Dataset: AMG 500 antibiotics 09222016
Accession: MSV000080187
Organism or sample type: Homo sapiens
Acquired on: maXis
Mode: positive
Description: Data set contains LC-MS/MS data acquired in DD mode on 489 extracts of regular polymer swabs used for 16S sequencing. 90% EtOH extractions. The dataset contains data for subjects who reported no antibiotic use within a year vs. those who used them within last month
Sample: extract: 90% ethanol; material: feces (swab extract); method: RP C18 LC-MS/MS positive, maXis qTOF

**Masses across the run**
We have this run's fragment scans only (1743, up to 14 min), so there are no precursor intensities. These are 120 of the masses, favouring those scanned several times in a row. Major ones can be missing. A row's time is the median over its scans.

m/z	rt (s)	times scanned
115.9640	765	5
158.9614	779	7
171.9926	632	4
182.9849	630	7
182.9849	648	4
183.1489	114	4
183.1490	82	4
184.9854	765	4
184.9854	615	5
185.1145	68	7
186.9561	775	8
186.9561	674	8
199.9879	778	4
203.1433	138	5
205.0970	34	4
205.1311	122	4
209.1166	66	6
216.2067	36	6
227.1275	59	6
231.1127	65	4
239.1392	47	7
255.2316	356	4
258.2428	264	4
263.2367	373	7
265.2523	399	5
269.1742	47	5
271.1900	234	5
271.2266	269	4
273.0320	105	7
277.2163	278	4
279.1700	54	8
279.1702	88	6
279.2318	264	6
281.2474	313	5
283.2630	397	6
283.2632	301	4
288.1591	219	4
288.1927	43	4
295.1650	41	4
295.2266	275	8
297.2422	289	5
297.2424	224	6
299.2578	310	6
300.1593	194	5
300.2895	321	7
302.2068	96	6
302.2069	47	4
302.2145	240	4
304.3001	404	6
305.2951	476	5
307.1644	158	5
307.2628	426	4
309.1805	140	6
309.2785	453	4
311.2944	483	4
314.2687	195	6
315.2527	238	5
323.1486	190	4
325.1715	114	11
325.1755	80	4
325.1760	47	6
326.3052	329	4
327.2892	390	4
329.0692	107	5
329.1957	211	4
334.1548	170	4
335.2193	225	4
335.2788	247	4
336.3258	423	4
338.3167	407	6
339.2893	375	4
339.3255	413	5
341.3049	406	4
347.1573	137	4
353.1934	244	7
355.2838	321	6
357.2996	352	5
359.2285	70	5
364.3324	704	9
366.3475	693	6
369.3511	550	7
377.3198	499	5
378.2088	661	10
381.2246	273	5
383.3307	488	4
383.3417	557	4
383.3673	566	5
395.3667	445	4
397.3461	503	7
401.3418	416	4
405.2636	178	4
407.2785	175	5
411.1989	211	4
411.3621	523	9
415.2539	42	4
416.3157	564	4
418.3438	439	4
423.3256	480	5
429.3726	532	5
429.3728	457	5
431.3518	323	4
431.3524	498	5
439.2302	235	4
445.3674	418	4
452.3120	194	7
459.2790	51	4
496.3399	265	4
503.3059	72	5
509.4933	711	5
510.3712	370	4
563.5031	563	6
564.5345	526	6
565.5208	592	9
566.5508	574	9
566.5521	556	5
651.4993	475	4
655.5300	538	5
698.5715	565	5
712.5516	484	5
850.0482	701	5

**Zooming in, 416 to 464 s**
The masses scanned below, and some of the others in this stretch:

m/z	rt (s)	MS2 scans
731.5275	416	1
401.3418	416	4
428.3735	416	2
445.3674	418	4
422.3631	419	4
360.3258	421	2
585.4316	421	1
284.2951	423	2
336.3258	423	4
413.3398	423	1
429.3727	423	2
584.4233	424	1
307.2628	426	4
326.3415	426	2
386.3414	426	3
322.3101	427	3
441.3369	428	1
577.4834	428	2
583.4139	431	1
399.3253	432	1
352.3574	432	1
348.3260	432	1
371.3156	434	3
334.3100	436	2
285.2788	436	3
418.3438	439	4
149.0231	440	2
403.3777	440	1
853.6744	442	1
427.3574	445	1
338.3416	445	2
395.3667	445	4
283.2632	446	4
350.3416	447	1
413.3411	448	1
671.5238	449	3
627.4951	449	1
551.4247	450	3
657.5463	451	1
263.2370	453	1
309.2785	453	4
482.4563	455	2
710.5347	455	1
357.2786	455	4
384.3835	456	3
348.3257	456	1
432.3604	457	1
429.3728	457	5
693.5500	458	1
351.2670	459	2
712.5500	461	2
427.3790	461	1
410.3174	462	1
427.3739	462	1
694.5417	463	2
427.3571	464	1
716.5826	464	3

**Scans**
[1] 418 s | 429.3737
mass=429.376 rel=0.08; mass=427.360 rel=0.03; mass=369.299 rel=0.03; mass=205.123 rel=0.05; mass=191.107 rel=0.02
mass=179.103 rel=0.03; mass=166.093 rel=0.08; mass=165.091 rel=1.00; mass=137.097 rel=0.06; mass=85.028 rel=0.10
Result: C29H49O2+; most likely C29H48O2 as [M+H]+. No structure assigned. (p = 0.83). Class: Prenol lipids.
Peak assignments: m/z 429.376 C29H49O2+ (precursor); m/z 205.123 C13H17O2+; m/z 165.091 C10H13O2+; m/z 137.097 C9H13O+; m/z 85.028 C4H5O2+
Candidates for C29H48O2 [M+H]+, with the chance of each: 19% Cc1c(C)c2c(c(C)c1O)CCC(C)(C=CCC(C)CCCC(C)CCCC(C)C)O2; 5% Cc1c(C)c2c(c(C)c1O)CCC(C)(CCCC(C)CCCC(C)CCC1CC1C)O2; 4% C=C(C)C(CCC(C)CCCC(C)C)CCC1(C)CCc2c(C)c(O)c(C)c(C)c2O1; 3% CCCCCCCCCCCCCC=CCC1(C)CCc2c(C)c(O)c(C)c(C)c2O1; 69% not listed

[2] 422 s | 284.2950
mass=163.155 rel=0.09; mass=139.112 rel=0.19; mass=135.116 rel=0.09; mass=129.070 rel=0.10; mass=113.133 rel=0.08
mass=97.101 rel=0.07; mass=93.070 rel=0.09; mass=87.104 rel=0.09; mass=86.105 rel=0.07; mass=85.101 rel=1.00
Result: Ion formula C18H38NO+; adduct and structure open. (p = 0.92).
Peak assignments: m/z 139.112 C9H15O+; m/z 135.116 C10H15+; m/z 113.133 C8H17+; m/z 97.101 C7H13+; m/z 93.070 C7H9+; m/z 85.101 C6H13+

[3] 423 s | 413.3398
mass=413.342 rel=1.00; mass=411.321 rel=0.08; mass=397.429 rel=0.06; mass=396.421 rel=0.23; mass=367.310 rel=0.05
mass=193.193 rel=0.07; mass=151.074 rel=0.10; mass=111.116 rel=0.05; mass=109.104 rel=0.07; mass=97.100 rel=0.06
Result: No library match. No confident formula.

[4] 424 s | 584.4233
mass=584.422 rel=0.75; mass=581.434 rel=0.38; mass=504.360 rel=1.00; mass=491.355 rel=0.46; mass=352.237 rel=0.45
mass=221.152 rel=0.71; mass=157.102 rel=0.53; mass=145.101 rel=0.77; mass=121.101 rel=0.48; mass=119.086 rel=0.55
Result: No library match. No confident formula. Fragments with one fitting formula: 145.101 C11H13+, 121.101 C9H13+, 119.086 C9H11+.

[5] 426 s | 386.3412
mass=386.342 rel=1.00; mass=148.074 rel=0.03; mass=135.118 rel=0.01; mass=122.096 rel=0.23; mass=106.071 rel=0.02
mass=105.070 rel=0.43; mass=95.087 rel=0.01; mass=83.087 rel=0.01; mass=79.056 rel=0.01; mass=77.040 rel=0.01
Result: Tentatively the lipid FA 18:1 amide of phenethylamine (C26H43NO, [M+H]+). (p = 0.52).
Peak assignments: m/z 386.342 C26H44NO+ (precursor); m/z 122.096 C8H12N+; m/z 105.070 C8H9+

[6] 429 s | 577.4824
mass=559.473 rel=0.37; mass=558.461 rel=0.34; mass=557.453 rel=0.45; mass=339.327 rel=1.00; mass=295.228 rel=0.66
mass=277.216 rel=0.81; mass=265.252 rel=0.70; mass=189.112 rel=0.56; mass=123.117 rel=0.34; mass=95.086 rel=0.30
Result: Ion formula C36H65O5+; adduct and structure open. (p = 0.97).
Peak assignments: m/z 559.473 C36H63O4+; m/z 339.327 C22H43O2+; m/z 277.216 C18H29O2+; m/z 265.252 C18H33O+; m/z 189.112 C9H17O4+; m/z 123.117 C9H15+; m/z 95.086 C7H11+

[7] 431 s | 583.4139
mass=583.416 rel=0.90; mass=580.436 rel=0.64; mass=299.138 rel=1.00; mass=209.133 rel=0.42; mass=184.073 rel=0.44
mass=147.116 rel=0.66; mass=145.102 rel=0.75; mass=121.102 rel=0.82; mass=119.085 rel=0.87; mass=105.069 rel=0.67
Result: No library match. No confident formula. Fragments with one fitting formula: 119.085 C9H11+.

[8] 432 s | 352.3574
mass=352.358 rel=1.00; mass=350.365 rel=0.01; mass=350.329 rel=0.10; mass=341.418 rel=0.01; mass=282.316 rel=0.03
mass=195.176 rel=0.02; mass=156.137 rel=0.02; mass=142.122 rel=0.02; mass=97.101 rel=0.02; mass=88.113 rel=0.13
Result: Ion formula probably C23H46NO+. (p = 0.67).
Peak assignments: m/z 352.358 C23H46NO+ (precursor); m/z 282.316 C19H40N+; m/z 156.137 C9H18NO+; m/z 142.122 C8H16NO+; m/z 97.101 C7H13+; m/z 88.113 C5H14N+

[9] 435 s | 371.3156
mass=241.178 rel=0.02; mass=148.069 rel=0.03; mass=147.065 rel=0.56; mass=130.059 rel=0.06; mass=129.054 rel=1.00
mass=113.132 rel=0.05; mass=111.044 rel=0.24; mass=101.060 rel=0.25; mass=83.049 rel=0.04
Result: [M+H]+, C22H42O4, CCCCC(CC)COC(=O)CCCCC(=O)OCC(CC)CCCC, Di(2-ethylhexyl) adipate [level 2].
Peak assignments: m/z 147.065 C6H11O4+; m/z 129.054 C6H9O3+; m/z 111.044 C6H7O2+; m/z 101.060 C5H9O2+

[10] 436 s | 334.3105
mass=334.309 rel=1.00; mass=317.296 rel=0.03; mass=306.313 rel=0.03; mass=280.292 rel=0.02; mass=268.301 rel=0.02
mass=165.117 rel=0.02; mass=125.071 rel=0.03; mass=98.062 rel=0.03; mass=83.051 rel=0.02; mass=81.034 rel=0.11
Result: Ion formula probably C22H40NO+.

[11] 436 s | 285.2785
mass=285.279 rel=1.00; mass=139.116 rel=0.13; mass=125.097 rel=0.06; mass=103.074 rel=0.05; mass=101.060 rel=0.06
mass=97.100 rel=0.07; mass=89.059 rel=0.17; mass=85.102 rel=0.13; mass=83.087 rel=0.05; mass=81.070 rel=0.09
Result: Ion formula C18H37O2+; adduct and structure open.

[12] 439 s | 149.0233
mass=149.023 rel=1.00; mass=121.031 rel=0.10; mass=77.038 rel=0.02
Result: Ion formula C8H5O3+; adduct and structure open. This scan alone may not settle the call.

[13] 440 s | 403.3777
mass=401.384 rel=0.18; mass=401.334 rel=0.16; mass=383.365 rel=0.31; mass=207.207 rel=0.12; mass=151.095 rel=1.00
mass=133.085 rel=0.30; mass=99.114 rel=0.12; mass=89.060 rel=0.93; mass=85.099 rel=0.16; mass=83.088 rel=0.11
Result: C24H51O4+; most likely C24H50O4 as [M+H]+. No structure assigned. Some main peaks are unassigned, so the spectrum may be mixed.

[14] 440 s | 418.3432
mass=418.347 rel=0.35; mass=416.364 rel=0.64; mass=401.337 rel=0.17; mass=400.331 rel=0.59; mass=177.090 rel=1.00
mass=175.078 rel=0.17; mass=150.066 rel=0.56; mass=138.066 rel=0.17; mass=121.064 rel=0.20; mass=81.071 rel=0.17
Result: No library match. No confident formula. Fragments with one fitting formula: 138.066 C6H8N3O+, 121.064 C8H9O+.

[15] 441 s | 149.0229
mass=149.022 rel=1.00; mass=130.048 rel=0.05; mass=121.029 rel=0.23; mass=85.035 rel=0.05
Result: Ion formula C8H5O3+; adduct and structure open. This scan alone may not settle the call. (p = 0.95).
Peak assignments: m/z 149.022 C8H5O3+ (precursor); m/z 121.029 C7H5O2+

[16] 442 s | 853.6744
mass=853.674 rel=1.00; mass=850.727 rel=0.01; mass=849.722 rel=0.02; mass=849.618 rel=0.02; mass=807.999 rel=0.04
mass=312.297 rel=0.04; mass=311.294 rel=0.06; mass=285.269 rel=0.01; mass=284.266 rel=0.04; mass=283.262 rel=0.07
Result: Ion formula probably C48H94NaO10+. Another ion of the same compound would help confirm this.

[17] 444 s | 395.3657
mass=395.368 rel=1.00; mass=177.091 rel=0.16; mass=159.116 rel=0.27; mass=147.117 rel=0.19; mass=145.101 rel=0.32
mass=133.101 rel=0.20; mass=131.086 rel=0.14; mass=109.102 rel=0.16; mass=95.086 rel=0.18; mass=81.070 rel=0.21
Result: Ion formula probably C29H47+. This scan alone may not settle the call.

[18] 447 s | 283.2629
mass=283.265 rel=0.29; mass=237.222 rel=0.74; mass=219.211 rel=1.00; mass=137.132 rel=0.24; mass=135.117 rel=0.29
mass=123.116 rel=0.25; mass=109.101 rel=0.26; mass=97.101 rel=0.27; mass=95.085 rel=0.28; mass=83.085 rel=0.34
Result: Probably FA 16:1 ethyl ester, C18H34O2, as [M+H]+. (p = 0.72).
Peak assignments: m/z 283.265 C18H35O2+ (precursor); m/z 237.222 C16H29O+; m/z 219.211 C16H27+; m/z 137.132 C10H17+; m/z 135.117 C10H15+; m/z 123.116 C9H15+; m/z 109.101 C8H13+; m/z 97.101 C7H13+; m/z 95.085 C7H11+; m/z 83.085 C6H11+

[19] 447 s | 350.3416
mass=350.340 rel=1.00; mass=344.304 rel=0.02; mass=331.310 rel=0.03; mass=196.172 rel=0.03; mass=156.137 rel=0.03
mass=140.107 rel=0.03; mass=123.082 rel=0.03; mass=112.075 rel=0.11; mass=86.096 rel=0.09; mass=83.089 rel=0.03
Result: Ion formula probably C23H44NO+.

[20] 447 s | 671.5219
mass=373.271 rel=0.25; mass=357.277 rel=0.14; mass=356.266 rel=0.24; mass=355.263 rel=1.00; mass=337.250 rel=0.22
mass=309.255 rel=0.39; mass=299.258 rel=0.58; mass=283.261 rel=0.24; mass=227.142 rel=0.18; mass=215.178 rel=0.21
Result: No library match. No confident formula.

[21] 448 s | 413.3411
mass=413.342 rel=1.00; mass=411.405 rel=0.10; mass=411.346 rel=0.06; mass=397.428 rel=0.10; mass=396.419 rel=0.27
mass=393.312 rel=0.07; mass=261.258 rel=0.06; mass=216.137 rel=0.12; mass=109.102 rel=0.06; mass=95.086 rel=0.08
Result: Ion formula probably C28H45O2+.

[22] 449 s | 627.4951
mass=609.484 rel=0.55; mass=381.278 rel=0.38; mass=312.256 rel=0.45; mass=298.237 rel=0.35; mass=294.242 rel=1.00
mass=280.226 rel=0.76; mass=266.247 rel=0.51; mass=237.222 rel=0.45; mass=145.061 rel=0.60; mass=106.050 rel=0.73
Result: C35H67N2O7+; most likely C35H66N2O7 as [M+H]+. No structure assigned. (p = 0.97).
Peak assignments: m/z 609.484 C35H65N2O6+; m/z 312.256 C21H32N2+•; m/z 298.237 C17H32NO3+; m/z 294.242 C18H32NO2+; m/z 280.226 C17H30NO2+; m/z 266.247 C17H32NO+; m/z 237.222 C16H29O+; m/z 145.061 C5H9N2O3+; m/z 106.050 C3H8NO3+
Candidates for C35H66N2O7 [M+H]+, with the chance of each: 7% CCCCCCCCCCCCCCC(=O)OC(CCCCCCC)CCCCCCC(=O)NCC(=O)NC(CO)C(=O)O; 3% NAGlySer 14:0/16:0, CCCCCCCCCCCCCC(=O)OC(CCCCCCCC)CCCCCCC(=O)NCC(=O)NC(CO)C(=O)O; 3% CC(C)CCCCCCCCCCC(=O)OC(CCCCCCCCCCC(C)C)CC(=O)NCC(=O)NC(CO)C(=O)O (in silico); 87% not listed

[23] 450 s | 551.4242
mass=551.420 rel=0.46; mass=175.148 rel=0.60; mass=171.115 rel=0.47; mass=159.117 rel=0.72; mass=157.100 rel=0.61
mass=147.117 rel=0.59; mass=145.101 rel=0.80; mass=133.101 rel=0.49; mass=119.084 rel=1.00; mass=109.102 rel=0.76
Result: Ion formula probably C40H55O+. (p = 0.84). Class: Prenol lipids.
Peak assignments: m/z 551.420 C40H55O+ (precursor); m/z 175.148 C13H19+; m/z 159.117 C12H15+; m/z 157.100 C12H13+; m/z 147.117 C11H15+; m/z 145.101 C11H13+; m/z 133.101 C10H13+; m/z 109.102 C8H13+

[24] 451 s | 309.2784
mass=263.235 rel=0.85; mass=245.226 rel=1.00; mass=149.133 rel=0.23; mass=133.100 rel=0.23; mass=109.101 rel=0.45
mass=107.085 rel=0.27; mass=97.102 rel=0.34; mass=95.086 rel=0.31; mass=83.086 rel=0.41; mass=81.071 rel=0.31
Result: C20H37O2+; most likely C20H36O2 as [M+H]+. No structure assigned. (p = 0.96). Class: Fatty Acyls.
Peak assignments: m/z 245.226 C18H29+; m/z 149.133 C11H17+; m/z 133.100 C10H13+; m/z 109.101 C8H13+; m/z 107.085 C8H11+; m/z 95.086 C7H11+; m/z 83.086 C6H11+; m/z 81.071 C6H9+

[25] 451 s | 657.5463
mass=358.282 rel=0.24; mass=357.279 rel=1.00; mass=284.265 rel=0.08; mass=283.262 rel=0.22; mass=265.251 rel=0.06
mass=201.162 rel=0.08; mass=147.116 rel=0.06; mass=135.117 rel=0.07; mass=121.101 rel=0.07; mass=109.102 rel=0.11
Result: C42H73O5+; most likely C42H72O5 as [M+H]+. No structure assigned. (p = 0.81).
Peak assignments: m/z 357.279 C24H37O2+; m/z 147.116 C11H15+; m/z 135.117 C10H15+; m/z 121.101 C9H13+; m/z 109.102 C8H13+

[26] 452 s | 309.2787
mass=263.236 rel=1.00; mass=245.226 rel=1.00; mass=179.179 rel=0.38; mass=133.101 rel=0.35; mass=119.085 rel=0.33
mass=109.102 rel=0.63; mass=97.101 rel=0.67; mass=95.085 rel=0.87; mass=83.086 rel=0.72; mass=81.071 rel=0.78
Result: C20H37O2+; most likely C20H36O2 as [M+H]+. No structure assigned. (p = 0.96). Class: Fatty Acyls.
Peak assignments: m/z 263.236 C18H31O+; m/z 245.226 C18H29+; m/z 179.179 C13H23+; m/z 133.101 C10H13+; m/z 119.085 C9H11+; m/z 109.102 C8H13+; m/z 97.101 C7H13+; m/z 95.085 C7H11+; m/z 83.086 C6H11+; m/z 81.071 C6H9+

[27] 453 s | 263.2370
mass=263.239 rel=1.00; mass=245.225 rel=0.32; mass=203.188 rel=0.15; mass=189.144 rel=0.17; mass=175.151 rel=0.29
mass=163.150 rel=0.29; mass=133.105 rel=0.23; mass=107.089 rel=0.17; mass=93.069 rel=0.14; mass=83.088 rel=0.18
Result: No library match. No confident formula.

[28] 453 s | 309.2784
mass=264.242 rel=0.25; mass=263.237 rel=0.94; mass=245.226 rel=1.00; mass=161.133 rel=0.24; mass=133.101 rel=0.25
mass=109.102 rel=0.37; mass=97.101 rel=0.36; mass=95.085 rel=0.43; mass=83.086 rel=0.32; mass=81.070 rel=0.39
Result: C20H37O2+; most likely C20H36O2 as [M+H]+. No structure assigned. (p = 0.98). Class: Fatty Acyls.
Peak assignments: m/z 263.237 C18H31O+; m/z 245.226 C18H29+; m/z 161.133 C12H17+; m/z 133.101 C10H13+; m/z 109.102 C8H13+; m/z 97.101 C7H13+; m/z 95.085 C7H11+; m/z 83.086 C6H11+; m/z 81.070 C6H9+

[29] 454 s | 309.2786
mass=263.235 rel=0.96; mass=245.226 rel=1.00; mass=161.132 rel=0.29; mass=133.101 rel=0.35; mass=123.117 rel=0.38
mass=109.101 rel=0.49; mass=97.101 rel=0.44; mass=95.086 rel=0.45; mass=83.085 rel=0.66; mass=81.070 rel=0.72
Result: C20H37O2+; most likely C20H36O2 as [M+H]+. No structure assigned. (p = 0.97). Class: Fatty Acyls.
Peak assignments: m/z 245.226 C18H29+; m/z 161.132 C12H17+; m/z 133.101 C10H13+; m/z 123.117 C9H15+; m/z 109.101 C8H13+; m/z 97.101 C7H13+; m/z 95.086 C7H11+; m/z 83.085 C6H11+; m/z 81.070 C6H9+

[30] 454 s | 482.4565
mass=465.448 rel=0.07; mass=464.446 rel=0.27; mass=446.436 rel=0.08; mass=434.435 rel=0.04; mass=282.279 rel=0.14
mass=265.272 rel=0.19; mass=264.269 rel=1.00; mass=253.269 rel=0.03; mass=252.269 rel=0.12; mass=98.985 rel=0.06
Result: [M+H]+ of Cer 18:1;O2/12:0, C30H59NO3 (rule-based lipid annotation). Double-bond positions are not determined.
Peak assignments: m/z 464.446 C30H58NO2+; m/z 446.436 C30H56NO+; m/z 282.279 C18H36NO+; m/z 264.269 C18H34N+; m/z 252.269 C17H34N+

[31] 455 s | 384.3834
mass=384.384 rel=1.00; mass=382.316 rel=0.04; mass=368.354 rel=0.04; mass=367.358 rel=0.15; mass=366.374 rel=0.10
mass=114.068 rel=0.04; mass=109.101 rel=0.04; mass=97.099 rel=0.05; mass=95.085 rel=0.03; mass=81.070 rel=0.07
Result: C24H50NO2+; most likely C24H49NO2 as [M+H]+. No structure assigned. (p = 0.82).
Peak assignments: m/z 384.384 C24H50NO2+ (precursor); m/z 367.358 C24H47O2+; m/z 366.374 C24H48NO+; m/z 109.101 C8H13+; m/z 95.085 C7H11+; m/z 81.070 C6H9+
Candidates for C24H49NO2 [M+H]+, with the chance of each: 43% NAE 22:0, CCCCCCCCCCCCCCCCCCCCCC(=O)NCCO; 57% not listed

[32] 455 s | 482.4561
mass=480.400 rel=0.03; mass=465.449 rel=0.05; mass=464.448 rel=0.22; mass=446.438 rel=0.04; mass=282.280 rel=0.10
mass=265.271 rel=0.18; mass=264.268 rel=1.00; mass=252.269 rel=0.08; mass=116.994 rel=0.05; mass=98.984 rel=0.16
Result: The fragments point to ceramide: Cer 18:1;O2/12:0, C30H59NO3, [M+H]+. Double-bond positions are not determined.
Peak assignments: m/z 464.448 C30H58NO2+; m/z 264.268 C18H34N+; m/z 252.269 C17H34N+

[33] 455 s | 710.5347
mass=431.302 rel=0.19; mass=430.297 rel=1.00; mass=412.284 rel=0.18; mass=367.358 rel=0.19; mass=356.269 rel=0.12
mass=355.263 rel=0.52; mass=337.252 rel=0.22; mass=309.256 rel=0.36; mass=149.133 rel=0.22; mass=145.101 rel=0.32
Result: C44H72NO6+; most likely C44H71NO6 as [M+H]+. No structure assigned. (p = 0.88).
Peak assignments: m/z 412.284 C26H38NO3+; m/z 367.358 C24H47O2+; m/z 355.263 C24H35O2+; m/z 337.252 C24H33O+; m/z 149.133 C11H17+; m/z 145.101 C11H13+
Candidates for C44H71NO6 [M+H]+, with the chance of each: 20% CCCCCC=CCC=CCCCCCCCC(=O)OC1CCC2(C)C(CCC3C2CC(=O)C2(C)C(C(C)CCC(=O)NCC(=O)O)CCC32)C1 (in silico); 80% not listed

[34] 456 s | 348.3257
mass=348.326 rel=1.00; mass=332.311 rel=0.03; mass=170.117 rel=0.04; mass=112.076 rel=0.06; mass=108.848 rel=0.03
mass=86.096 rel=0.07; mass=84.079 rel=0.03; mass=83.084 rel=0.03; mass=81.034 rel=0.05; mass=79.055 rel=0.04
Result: Ion formula C23H42NO+; adduct and structure open.

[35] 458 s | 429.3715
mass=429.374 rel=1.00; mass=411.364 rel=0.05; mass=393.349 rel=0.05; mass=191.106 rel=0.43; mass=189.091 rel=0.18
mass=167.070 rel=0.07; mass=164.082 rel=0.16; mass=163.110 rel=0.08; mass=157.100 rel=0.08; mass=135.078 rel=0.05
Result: Ion formula probably C29H49O2+.

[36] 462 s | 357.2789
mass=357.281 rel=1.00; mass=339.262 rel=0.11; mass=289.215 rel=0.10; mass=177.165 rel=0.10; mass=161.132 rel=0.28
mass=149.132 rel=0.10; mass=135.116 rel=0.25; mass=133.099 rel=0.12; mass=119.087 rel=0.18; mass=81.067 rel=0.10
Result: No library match. No confident formula. Fragments with one fitting formula: 161.132 C12H17+, 149.132 C11H17+, 135.116 C10H15+.

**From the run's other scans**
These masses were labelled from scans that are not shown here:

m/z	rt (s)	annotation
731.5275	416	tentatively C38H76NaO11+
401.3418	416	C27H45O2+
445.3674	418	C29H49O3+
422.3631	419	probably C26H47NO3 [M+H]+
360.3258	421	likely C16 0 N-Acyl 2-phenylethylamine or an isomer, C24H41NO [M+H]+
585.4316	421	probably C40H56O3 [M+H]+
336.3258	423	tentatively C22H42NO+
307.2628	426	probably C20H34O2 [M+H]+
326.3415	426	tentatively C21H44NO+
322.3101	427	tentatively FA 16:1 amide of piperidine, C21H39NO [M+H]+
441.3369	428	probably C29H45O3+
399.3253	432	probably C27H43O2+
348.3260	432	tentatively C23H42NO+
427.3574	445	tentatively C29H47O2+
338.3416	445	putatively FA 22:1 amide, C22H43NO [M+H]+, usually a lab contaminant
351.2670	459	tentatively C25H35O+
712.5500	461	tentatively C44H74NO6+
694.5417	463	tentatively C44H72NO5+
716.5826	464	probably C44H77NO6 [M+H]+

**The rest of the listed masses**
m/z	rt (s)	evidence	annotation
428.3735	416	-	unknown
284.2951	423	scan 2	C18H38NO+
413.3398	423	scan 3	unknown
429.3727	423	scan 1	probably C29H48O2 [M+H]+
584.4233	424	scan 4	unknown
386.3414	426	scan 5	tentatively FA 18:1 amide of phenethylamine, C26H43NO [M+H]+
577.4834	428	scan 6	C36H65O5+
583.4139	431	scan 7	unknown
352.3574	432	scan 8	tentatively C23H46NO+
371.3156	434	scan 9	putatively Di(2-ethylhexyl) adipate, C22H42O4 [M+H]+, usually a lab contaminant
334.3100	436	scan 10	tentatively C22H40NO+
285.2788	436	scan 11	probably C18H37O2+
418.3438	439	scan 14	unknown
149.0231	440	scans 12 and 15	probably C8H5O3+
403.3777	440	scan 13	probably C24H50O4 [M+H]+ (the spectrum may be mixed)
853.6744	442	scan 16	tentatively C48H94NaO10+
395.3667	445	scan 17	tentatively C29H47+
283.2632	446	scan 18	likely FA 16:1 ethyl ester, C18H34O2 [M+H]+
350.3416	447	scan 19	tentatively C23H44NO+
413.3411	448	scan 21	tentatively C28H45O2+
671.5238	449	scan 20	unknown
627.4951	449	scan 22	probably C35H66N2O7 [M+H]+
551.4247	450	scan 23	tentatively C40H55O+
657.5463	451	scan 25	probably C42H72O5 [M+H]+
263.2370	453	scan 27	unknown
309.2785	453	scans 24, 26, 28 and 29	probably C20H36O2 [M+H]+
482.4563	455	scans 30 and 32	Cer 18:1;O2/12:0, C30H59NO3 [M+H]+
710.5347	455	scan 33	probably C44H71NO6 [M+H]+
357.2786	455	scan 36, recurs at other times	unknown (perhaps background, or a peak's tail)
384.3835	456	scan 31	probably C24H49NO2 [M+H]+
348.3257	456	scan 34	probably C23H42NO+
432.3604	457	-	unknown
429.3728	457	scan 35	tentatively C29H49O2+
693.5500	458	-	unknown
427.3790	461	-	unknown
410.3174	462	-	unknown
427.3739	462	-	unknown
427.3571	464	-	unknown